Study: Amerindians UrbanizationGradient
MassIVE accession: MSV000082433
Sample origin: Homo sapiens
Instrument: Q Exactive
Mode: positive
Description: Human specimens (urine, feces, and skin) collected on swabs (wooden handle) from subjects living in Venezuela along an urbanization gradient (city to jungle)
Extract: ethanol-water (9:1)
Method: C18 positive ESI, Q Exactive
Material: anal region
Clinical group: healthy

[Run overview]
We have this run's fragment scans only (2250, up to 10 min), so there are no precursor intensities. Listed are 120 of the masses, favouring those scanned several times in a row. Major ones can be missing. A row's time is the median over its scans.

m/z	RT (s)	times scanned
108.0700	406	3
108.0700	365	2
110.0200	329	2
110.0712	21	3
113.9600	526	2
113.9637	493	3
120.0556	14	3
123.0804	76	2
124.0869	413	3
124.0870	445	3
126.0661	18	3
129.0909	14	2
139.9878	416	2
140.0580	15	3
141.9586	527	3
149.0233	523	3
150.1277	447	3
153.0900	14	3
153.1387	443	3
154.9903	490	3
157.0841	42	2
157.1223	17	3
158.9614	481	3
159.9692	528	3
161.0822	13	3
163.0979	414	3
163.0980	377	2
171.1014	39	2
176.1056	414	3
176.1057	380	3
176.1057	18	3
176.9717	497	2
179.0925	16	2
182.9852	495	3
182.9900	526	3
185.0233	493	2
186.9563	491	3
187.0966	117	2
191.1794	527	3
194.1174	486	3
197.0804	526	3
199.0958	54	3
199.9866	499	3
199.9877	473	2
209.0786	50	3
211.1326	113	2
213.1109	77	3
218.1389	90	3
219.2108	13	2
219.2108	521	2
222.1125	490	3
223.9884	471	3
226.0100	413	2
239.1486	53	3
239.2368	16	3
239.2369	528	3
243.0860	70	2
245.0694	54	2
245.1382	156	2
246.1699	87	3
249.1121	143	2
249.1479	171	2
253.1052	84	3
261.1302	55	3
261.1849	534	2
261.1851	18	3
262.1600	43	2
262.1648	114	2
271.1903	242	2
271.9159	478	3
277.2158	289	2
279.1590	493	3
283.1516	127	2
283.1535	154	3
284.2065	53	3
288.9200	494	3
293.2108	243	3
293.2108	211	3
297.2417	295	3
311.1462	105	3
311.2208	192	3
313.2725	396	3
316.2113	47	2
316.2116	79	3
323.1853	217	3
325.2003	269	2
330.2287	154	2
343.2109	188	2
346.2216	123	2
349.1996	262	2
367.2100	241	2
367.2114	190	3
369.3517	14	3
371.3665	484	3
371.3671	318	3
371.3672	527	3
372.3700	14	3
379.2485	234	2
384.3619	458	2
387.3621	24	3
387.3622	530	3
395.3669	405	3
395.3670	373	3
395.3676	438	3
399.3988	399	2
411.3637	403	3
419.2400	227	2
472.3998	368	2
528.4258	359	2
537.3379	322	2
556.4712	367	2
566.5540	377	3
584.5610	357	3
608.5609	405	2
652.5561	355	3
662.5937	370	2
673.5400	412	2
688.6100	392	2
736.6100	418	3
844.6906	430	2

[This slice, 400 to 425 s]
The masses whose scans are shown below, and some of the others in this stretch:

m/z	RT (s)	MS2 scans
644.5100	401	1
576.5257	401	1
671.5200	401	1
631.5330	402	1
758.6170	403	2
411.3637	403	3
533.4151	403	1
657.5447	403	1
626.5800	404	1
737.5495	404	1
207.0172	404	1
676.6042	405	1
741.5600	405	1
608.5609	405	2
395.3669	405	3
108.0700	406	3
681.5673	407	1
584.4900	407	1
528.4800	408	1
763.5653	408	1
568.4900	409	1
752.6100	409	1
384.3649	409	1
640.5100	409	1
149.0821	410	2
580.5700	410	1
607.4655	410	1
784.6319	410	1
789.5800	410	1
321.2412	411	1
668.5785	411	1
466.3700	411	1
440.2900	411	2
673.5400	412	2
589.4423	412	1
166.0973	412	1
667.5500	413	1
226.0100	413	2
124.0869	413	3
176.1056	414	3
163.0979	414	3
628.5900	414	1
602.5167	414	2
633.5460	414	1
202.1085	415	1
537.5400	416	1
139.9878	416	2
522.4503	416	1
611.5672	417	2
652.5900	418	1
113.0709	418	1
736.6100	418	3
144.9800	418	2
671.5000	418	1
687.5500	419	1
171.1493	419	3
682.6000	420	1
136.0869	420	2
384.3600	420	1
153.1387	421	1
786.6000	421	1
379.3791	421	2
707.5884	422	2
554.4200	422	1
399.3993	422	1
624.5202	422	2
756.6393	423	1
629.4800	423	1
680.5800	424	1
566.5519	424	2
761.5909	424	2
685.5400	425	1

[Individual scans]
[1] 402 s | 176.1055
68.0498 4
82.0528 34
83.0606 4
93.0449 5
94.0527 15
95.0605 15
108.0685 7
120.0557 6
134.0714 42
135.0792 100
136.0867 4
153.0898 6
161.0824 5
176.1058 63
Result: Ion formula probably C9H15NNaO+. This ion alone may not settle the call. (p = 0.54).
Annotated peaks: 68.0498 C4H6N+; 135.0792 C7H12NaO+ loss of C2H3N; 176.1058 C9H15NNaO+ (precursor)

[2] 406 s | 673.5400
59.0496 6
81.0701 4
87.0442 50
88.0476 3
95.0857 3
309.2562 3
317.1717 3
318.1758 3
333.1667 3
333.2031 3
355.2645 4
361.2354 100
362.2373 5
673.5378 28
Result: Low-mass fragments fit 87.0442 C4H7O2+, 59.0496 C3H7O+.

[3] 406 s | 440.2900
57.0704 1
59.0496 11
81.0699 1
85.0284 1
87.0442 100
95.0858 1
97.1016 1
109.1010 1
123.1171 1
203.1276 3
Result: Low-mass fragments fit 87.0442 C4H7O2+, 59.0496 C3H7O+. Tentative formulas, best first: C26H38N3O3+ 0.41.

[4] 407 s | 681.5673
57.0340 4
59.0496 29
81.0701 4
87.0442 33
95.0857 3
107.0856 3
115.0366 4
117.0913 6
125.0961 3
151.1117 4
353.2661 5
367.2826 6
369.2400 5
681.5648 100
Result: Low-mass fragments fit 107.0856 C8H11+, 95.0857 C7H11+, 87.0442 C4H7O2+, 81.0701 C6H9+, 59.0496 C3H7O+, 57.0340 C3H5O+.

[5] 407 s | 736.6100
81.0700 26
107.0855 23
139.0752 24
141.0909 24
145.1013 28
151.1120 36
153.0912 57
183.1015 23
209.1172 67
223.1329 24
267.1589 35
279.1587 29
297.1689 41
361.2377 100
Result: Tentative formulas, best first: C44H82NO7+ 0.54. If right, neutral C44H81NO7, [M+H]+. Under C44H82NO7+: peaks explained: 361.2377 C22H33O4+, 297.1689 C16H25O5+, 279.1587 C16H23O4+, 267.1589 C15H23O4+, 223.1329 C13H19O3+, 209.1172 C12H17O3+, 183.1015 C10H15O3+, 153.0912 C9H13O2+, 151.1120 C10H15O+, 145.1013 C11H13+, 141.0909 C8H13O2+, 139.0752 C8H11O2+, 107.0855 C8H11+, 81.0700 C6H9+.

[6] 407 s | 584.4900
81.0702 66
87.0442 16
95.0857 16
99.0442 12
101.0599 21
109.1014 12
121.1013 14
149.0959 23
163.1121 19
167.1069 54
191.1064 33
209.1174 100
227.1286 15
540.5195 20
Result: Tentative formulas, best first: C34H66NO6+ 0.54. If right, neutral C34H62O6, [M+NH4]+. Under C34H66NO6+: fragments: 227.1286 C12H19O4+, 209.1174 C12H17O3+, 191.1064 C12H15O2+, 167.1069 C10H15O2+, 163.1121 C11H15O+, 149.0959 C10H13O+, 109.1014 C8H13+, 101.0599 C5H9O2+, 99.0442 C5H7O2+, 95.0857 C7H11+, 87.0442 C4H7O2+, 81.0702 C6H9+.

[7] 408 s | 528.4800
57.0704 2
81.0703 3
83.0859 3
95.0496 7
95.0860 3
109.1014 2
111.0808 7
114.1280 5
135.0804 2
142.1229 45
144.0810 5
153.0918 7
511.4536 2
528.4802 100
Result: Tentative formulas, best first: C35H62NO2+ 0.73. Under C35H62NO2+: fragments: 511.4536 C35H59O2+, 153.0918 C9H13O2+, 144.0810 C10H10N+, 142.1229 C8H16NO+, 135.0804 C9H11O+, 114.1280 C7H16N+, 111.0808 C7H11O+, 109.1014 C8H13+, 95.0860 C7H11+, 95.0496 C6H7O+, 83.0859 C6H11+, 81.0703 C6H9+, 57.0704 C4H9+.

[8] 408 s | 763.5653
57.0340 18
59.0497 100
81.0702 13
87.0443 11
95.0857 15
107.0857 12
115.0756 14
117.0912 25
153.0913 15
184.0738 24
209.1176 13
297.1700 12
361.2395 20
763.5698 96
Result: Low-mass fragments fit 107.0857 C8H11+, 95.0857 C7H11+, 87.0443 C4H7O2+, 81.0702 C6H9+, 59.0497 C3H7O+, 57.0340 C3H5O+.

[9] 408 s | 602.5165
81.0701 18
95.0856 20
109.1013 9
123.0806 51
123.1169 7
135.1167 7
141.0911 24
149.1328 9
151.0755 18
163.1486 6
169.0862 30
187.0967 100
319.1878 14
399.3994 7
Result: C38H68NO4+; most likely C38H64O4 as [M+NH4]+. No structure assigned. (p = 0.77).
Annotated peaks: 81.0701 C6H9+; 95.0856 C7H11+; 109.1013 C8H13+; 123.1169 C9H15+; 135.1167 C10H15+; 141.0911 C8H13O2+; 149.1328 C11H17+; 151.0755 C9H11O2+; 163.1486 C12H19+; 169.0862 C9H13O3+; 187.0967 C9H15O4+; 399.3994 C29H51+

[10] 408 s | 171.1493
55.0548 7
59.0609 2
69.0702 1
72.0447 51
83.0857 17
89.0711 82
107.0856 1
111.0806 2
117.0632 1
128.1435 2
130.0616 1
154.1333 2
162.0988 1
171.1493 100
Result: Tentatively 3-Cyclohexyl-1,1-dimethylurea, CN(C)C(=O)NC1CCCCC1 or a related isomer (C9H18N2O, [M+H]+). (p = 0.57).
Annotated peaks: 55.0548 C4H7+; 72.0447 C3H6NO+ loss of C6H13N; 83.0857 C6H11+ loss of C3H8N2O; 89.0711 C3H9N2O+ loss of C6H10; 171.1493 C9H19N2O+ (precursor)
Possible structures for C9H18N2O [M+H]+ (probability): 3-Cyclohexyl-1,1-dimethylurea, CN(C)C(=O)NC1CCCCC1 (33%); other (67%)

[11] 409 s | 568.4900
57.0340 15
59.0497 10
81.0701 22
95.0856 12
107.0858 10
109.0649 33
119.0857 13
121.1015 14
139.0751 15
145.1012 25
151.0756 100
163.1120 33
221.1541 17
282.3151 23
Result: Low-mass fragments fit 145.1012 C11H13+, 119.0857 C9H11+, 107.0858 C8H11+, 95.0856 C7H11+, 81.0701 C6H9+, 59.0497 C3H7O+, 57.0340 C3H5O+. Tentative formulas, best first: C34H66NO5+ 0.41.

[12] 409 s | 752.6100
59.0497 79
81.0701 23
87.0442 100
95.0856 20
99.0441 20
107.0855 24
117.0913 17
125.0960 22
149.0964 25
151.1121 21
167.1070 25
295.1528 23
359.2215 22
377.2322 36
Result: Low-mass fragments fit 107.0855 C8H11+, 95.0856 C7H11+, 87.0442 C4H7O2+, 81.0701 C6H9+, 59.0497 C3H7O+.

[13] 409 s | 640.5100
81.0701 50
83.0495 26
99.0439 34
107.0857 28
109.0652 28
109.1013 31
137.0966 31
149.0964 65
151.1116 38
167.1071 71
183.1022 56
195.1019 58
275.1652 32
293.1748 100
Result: Low-mass fragments fit 137.0966 C9H13O+, 109.1013 C8H13+, 109.0652 C7H9O+, 107.0857 C8H11+, 81.0701 C6H9+.

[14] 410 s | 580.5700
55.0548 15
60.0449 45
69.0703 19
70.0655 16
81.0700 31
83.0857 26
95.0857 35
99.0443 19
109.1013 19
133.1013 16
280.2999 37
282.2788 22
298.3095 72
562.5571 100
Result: Tentatively the lipid Cer 37:1;O2 (C37H73NO3, [M+H]+). (p = 0.62).
Annotated peaks: 55.0548 C4H7+; 60.0449 C2H6NO+; 69.0703 C5H9+; 70.0655 C4H8N+; 81.0700 C6H9+; 83.0857 C6H11+; 95.0857 C7H11+; 99.0443 C5H7O2+; 109.1013 C8H13+; 280.2999 C19H38N+; 282.2788 C18H36NO+; 298.3095 C19H40NO+; 562.5571 C37H72NO2+ loss of H2O

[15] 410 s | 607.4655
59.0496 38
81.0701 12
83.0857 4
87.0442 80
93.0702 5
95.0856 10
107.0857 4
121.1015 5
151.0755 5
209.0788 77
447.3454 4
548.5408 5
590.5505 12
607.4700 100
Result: Low-mass fragments fit 107.0857 C8H11+, 95.0856 C7H11+, 93.0702 C7H9+, 87.0442 C4H7O2+, 83.0857 C6H11+, 81.0701 C6H9+, 59.0496 C3H7O+.

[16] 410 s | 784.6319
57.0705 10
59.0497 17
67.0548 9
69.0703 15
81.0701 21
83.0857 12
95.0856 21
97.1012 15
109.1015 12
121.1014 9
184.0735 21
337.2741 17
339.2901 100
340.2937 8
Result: Low-mass fragments fit 109.1015 C8H13+, 97.1012 C7H13+, 95.0856 C7H11+, 83.0857 C6H11+, 81.0701 C6H9+, 69.0703 C5H9+, 67.0548 C5H7+, 59.0497 C3H7O+, 57.0705 C4H9+.

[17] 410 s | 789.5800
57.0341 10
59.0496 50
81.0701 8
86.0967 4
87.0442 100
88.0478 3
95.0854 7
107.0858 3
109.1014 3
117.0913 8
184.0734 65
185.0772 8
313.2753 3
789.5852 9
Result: Low-mass fragments fit 95.0854 C7H11+, 87.0442 C4H7O2+, 81.0701 C6H9+, 59.0496 C3H7O+, 57.0341 C3H5O+.

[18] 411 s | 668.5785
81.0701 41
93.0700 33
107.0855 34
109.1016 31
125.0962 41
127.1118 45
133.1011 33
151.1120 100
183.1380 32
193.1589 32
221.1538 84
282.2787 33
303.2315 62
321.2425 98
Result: Low-mass fragments fit 109.1016 C8H13+, 107.0855 C8H11+, 93.0700 C7H9+, 81.0701 C6H9+. Tentative formulas, best first: C40H78NO6+ 0.36.

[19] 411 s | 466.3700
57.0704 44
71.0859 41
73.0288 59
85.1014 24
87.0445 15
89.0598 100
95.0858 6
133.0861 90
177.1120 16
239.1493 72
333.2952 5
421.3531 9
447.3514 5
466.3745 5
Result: Low-mass fragments fit 95.0858 C7H11+, 89.0598 C4H9O2+, 87.0445 C4H7O2+, 85.1014 C6H13+, 73.0288 C3H5O2+, 71.0859 C5H11+, 57.0704 C4H9+. Commonly read as 89.0598 (polyethylene glycol unit), though other structures fit.

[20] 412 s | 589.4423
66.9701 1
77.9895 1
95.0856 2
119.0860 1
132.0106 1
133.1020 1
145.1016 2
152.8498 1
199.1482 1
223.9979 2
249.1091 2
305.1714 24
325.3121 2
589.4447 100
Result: Low-mass fragments fit 145.1016 C11H13+, 119.0860 C9H11+, 95.0856 C7H11+. Tentative formulas, best first: C31H61N2O8+ 0.35.

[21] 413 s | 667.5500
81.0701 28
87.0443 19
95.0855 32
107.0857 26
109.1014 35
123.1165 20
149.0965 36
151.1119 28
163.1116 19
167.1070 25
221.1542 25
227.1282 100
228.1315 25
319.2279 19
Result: Tentative formulas, best first: C40H75O7+ 0.66. If right, neutral C40H74O7, [M+H]+. Under C40H75O7+: assigned ions: 319.2279 C20H31O3+, 227.1282 C12H19O4+, 221.1542 C14H21O2+, 167.1070 C10H15O2+, 163.1116 C11H15O+, 151.1119 C10H15O+, 149.0965 C10H13O+, 123.1165 C9H15+, 109.1014 C8H13+, 107.0857 C8H11+, 95.0855 C7H11+, 87.0443 C4H7O2+, 81.0701 C6H9+.

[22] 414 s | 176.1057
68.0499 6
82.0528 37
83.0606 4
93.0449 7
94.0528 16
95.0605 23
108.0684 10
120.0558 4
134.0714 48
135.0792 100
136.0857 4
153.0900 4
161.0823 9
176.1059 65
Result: Ion formula probably C9H15NNaO+. This ion alone may not settle the call. (p = 0.58).
Annotated peaks: 68.0499 C4H6N+; 135.0792 C7H12NaO+ loss of C2H3N; 176.1059 C9H15NNaO+ (precursor)

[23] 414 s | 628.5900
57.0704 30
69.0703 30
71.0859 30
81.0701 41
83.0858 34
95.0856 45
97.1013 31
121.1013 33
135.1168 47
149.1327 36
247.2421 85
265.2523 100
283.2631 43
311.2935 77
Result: C38H78NO5+; most likely C38H74O5 as [M+NH4]+. No structure assigned. (p = 0.86).
Annotated peaks: 57.0704 C4H9+; 69.0703 C5H9+; 71.0859 C5H11+; 81.0701 C6H9+; 83.0858 C6H11+; 95.0856 C7H11+; 97.1013 C7H13+; 135.1168 C10H15+; 149.1327 C11H17+; 247.2421 C18H31+; 265.2523 C18H33O+; 283.2631 C18H35O2+; 311.2935 C20H39O2+
Possible structures for C38H74O5 [M+NH4]+ (probability): (18-ethoxy-18-oxooctadecan-7-yl) 12-hydroxyoctadecanoate, CCCCCCC(O)CCCCCCCCCCC(=O)OC(CCCCCC)CCCCCCCCCCC(=O)OCC (11%); other (89%)

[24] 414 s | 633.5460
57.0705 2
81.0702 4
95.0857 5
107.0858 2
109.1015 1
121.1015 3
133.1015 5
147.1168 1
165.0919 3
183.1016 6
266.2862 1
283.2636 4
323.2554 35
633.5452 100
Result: Elutes with scan 23, and the two masses fit one molecule, C38H74O5, as [M+NH4]+ there and [M+Na]+ here. Going by this scan only: Ion formula probably C40H73O5+. This scan alone may not settle the call.

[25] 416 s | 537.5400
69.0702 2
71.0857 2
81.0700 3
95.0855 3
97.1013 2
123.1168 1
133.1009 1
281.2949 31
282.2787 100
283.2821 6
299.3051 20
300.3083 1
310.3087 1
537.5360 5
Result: [M+H]+ of C34H68N2O2; probably N-[2-(hexadecanoylamino)ethyl]hexadecanamide, CCCCCCCCCCCCCCCC(=O)NCCNC(=O)CCCCCCCCCCCCCCC or a near isomer. (p = 0.72). Likely class: Fatty Acyls.
Annotated peaks: 281.2949 C18H37N2+; 282.2787 C18H36NO+; 299.3051 C18H39N2O+; 537.5360 C34H69N2O2+ (precursor)

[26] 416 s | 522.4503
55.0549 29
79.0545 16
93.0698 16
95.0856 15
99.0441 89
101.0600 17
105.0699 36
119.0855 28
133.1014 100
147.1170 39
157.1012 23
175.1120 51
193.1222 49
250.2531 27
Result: Tentative formulas, best first: C32H60NO4+ 0.76. Under C32H60NO4+: peaks explained: 250.2531 C17H32N+, 193.1222 C12H17O2+, 175.1120 C12H15O+, 157.1012 C12H13+, 147.1170 C11H15+, 119.0855 C9H11+, 105.0699 C8H9+, 101.0600 C5H9O2+, 99.0441 C5H7O2+, 95.0856 C7H11+, 93.0698 C7H9+, 79.0545 C6H7+, 55.0549 C4H7+.

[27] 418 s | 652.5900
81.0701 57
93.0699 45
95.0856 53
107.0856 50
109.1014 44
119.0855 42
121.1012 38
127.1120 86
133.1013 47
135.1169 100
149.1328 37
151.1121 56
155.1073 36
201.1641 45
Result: Tentative formulas, best first: C40H78NO5+ 0.52. If right, neutral C40H74O5, [M+NH4]+. Under C40H78NO5+: assigned product ions: 201.1641 C15H21+, 155.1073 C9H15O2+, 151.1121 C10H15O+, 149.1328 C11H17+, 135.1169 C10H15+, 127.1120 C8H15O+, 119.0855 C9H11+, 109.1014 C8H13+, 107.0856 C8H11+, 95.0856 C7H11+, 93.0699 C7H9+, 81.0701 C6H9+.

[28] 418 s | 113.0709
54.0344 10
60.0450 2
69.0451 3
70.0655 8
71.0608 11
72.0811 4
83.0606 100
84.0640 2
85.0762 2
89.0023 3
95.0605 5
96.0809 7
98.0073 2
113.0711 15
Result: C5H9N2O+; most likely C5H8N2O as [M+H]+. No structure assigned. (p = 0.77).
Annotated peaks: 54.0344 C3H4N+ loss of C2H5NO; 70.0655 C4H8N+ loss of HNCO; 71.0608 C3H7N2+ loss of C2H2O; 83.0606 C4H7N2+ loss of CH2O; 95.0605 C5H7N2+ loss of H2O; 113.0711 C5H9N2O+ (precursor)

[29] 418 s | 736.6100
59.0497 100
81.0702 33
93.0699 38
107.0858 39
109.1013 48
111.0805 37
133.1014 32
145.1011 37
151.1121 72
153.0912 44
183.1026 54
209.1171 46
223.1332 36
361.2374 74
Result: Tentative formulas, best first: C44H82NO7+ 0.54. If right, neutral C44H81NO7, [M+H]+. Under C44H82NO7+: assigned ions: 361.2374 C22H33O4+, 223.1332 C13H19O3+, 209.1171 C12H17O3+, 183.1026 C10H15O3+, 153.0912 C9H13O2+, 151.1121 C10H15O+, 145.1011 C11H13+, 111.0805 C7H11O+, 109.1013 C8H13+, 107.0858 C8H11+, 93.0699 C7H9+, 81.0702 C6H9+, 59.0497 C3H7O+.

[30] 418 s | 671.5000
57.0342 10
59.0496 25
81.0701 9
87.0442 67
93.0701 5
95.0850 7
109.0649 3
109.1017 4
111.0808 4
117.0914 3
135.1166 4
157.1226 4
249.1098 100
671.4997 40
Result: Low-mass fragments fit 95.0850 C7H11+, 87.0442 C4H7O2+, 81.0701 C6H9+, 59.0496 C3H7O+, 57.0342 C3H5O+. Tentative formulas, best first: C40H67N2O6+ 0.14.

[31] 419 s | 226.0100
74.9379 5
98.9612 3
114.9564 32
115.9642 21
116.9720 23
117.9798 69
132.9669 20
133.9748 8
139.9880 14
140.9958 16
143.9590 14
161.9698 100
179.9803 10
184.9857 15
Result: Reads as inorganic or metal-containing ion. (p = 0.80)

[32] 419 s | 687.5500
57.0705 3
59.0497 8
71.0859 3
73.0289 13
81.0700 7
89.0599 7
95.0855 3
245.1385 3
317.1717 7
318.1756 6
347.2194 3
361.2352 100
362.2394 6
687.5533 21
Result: Low-mass fragments fit 89.0599 C4H9O2+, 81.0700 C6H9+, 73.0289 C3H5O2+, 59.0497 C3H7O+. Tentative formulas, best first: C38H75N2O8+ 0.22.

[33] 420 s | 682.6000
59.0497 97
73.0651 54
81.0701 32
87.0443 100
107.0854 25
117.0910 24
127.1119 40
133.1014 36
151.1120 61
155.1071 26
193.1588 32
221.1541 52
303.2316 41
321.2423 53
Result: Tentative formulas, best first: C41H80NO6+ 0.54. If right, neutral C41H76O6, [M+NH4]+. Under C41H80NO6+: assigned ions: 321.2423 C20H33O3+, 303.2316 C20H31O2+, 221.1541 C14H21O2+, 193.1588 C13H21O+, 155.1071 C9H15O2+, 151.1120 C10H15O+, 127.1119 C8H15O+, 117.0910 C6H13O2+, 107.0854 C8H11+, 87.0443 C4H7O2+, 81.0701 C6H9+, 73.0651 C4H9O+, 59.0497 C3H7O+.

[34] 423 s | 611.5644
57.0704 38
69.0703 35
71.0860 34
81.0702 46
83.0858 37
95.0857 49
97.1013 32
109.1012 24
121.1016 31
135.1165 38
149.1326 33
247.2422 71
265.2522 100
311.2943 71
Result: Elutes with scan 23, and together they fit one molecule, C38H74O5, as [M+NH4]+ there and [M+H]+ here. Going by this scan only: Low-mass fragments fit 149.1326 C11H17+, 135.1165 C10H15+, 109.1012 C8H13+, 97.1013 C7H13+, 95.0857 C7H11+, 83.0858 C6H11+, 81.0702 C6H9+, 71.0860 C5H11+, 69.0703 C5H9+, 57.0704 C4H9+.

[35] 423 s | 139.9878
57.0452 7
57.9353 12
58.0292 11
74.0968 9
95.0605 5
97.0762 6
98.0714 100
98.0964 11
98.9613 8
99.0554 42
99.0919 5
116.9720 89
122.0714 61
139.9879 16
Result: Reads as inorganic or metal-containing ion. This scan alone may not settle the call. (p = 0.78)

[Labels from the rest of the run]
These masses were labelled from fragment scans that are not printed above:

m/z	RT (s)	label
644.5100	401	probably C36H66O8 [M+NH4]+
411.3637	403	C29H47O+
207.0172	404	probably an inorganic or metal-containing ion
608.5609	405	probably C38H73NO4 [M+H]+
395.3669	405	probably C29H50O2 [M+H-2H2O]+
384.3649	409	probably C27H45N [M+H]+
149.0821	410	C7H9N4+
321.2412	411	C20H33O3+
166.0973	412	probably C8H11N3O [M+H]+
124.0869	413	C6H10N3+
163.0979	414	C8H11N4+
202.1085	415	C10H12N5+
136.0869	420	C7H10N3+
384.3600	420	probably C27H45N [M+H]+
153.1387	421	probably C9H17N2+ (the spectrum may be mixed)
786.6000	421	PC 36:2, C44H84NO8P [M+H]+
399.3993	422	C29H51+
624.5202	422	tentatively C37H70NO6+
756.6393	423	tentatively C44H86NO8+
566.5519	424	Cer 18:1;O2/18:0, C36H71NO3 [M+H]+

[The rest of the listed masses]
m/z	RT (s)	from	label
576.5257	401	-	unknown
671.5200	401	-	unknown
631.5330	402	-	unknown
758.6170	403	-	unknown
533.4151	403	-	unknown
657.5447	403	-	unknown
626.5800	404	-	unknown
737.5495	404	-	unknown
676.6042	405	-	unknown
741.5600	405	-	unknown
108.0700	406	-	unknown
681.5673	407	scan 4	unknown
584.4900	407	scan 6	unknown
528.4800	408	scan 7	unknown
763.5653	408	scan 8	unknown
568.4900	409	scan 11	unknown
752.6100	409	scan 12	unknown
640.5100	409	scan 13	unknown
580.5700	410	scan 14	tentatively Cer 37:1;O2, C37H73NO3 [M+H]+
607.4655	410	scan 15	unknown
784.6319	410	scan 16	unknown
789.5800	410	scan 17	unknown
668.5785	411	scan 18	unknown
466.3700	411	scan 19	unknown
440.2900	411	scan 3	unknown
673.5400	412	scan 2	unknown
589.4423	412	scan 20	unknown
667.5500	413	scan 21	unknown
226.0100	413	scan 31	probably an inorganic or metal-containing ion
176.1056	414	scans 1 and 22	tentatively C9H15NNaO+
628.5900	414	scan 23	probably C38H74O5 [M+NH4]+
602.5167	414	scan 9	probably C38H64O4 [M+NH4]+
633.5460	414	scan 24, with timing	tentatively C40H73O5+, though it may just be [M+Na]+ of the molecule that gives 628.5900 (C38H74O5)
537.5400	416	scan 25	likely N-[2-(hexadecanoylamino)ethyl]hexadecanamide or an isomer, C34H68N2O2 [M+H]+, usually a lab contaminant
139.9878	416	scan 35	probably an inorganic or metal-containing ion
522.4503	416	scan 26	unknown
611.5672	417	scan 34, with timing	probably [M+H]+ of the molecule that gives 628.5900 (C38H74O5)
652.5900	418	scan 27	unknown
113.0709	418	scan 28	probably C5H8N2O [M+H]+
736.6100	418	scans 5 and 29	unknown
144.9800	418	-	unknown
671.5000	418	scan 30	unknown
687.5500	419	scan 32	unknown
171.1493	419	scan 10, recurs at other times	tentatively 3-Cyclohexyl-1,1-dimethylurea or an isomer, C9H18N2O [M+H]+ (perhaps background, or a peak's tail)
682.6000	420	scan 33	unknown
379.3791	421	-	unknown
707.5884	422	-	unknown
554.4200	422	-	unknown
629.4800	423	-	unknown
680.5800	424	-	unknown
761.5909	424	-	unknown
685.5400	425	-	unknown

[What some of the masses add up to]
- At 414 s, 2 masses probably come from one molecule, C38H74O5: 628.5900 [M+NH4]+ and 611.5672 [M+H]+.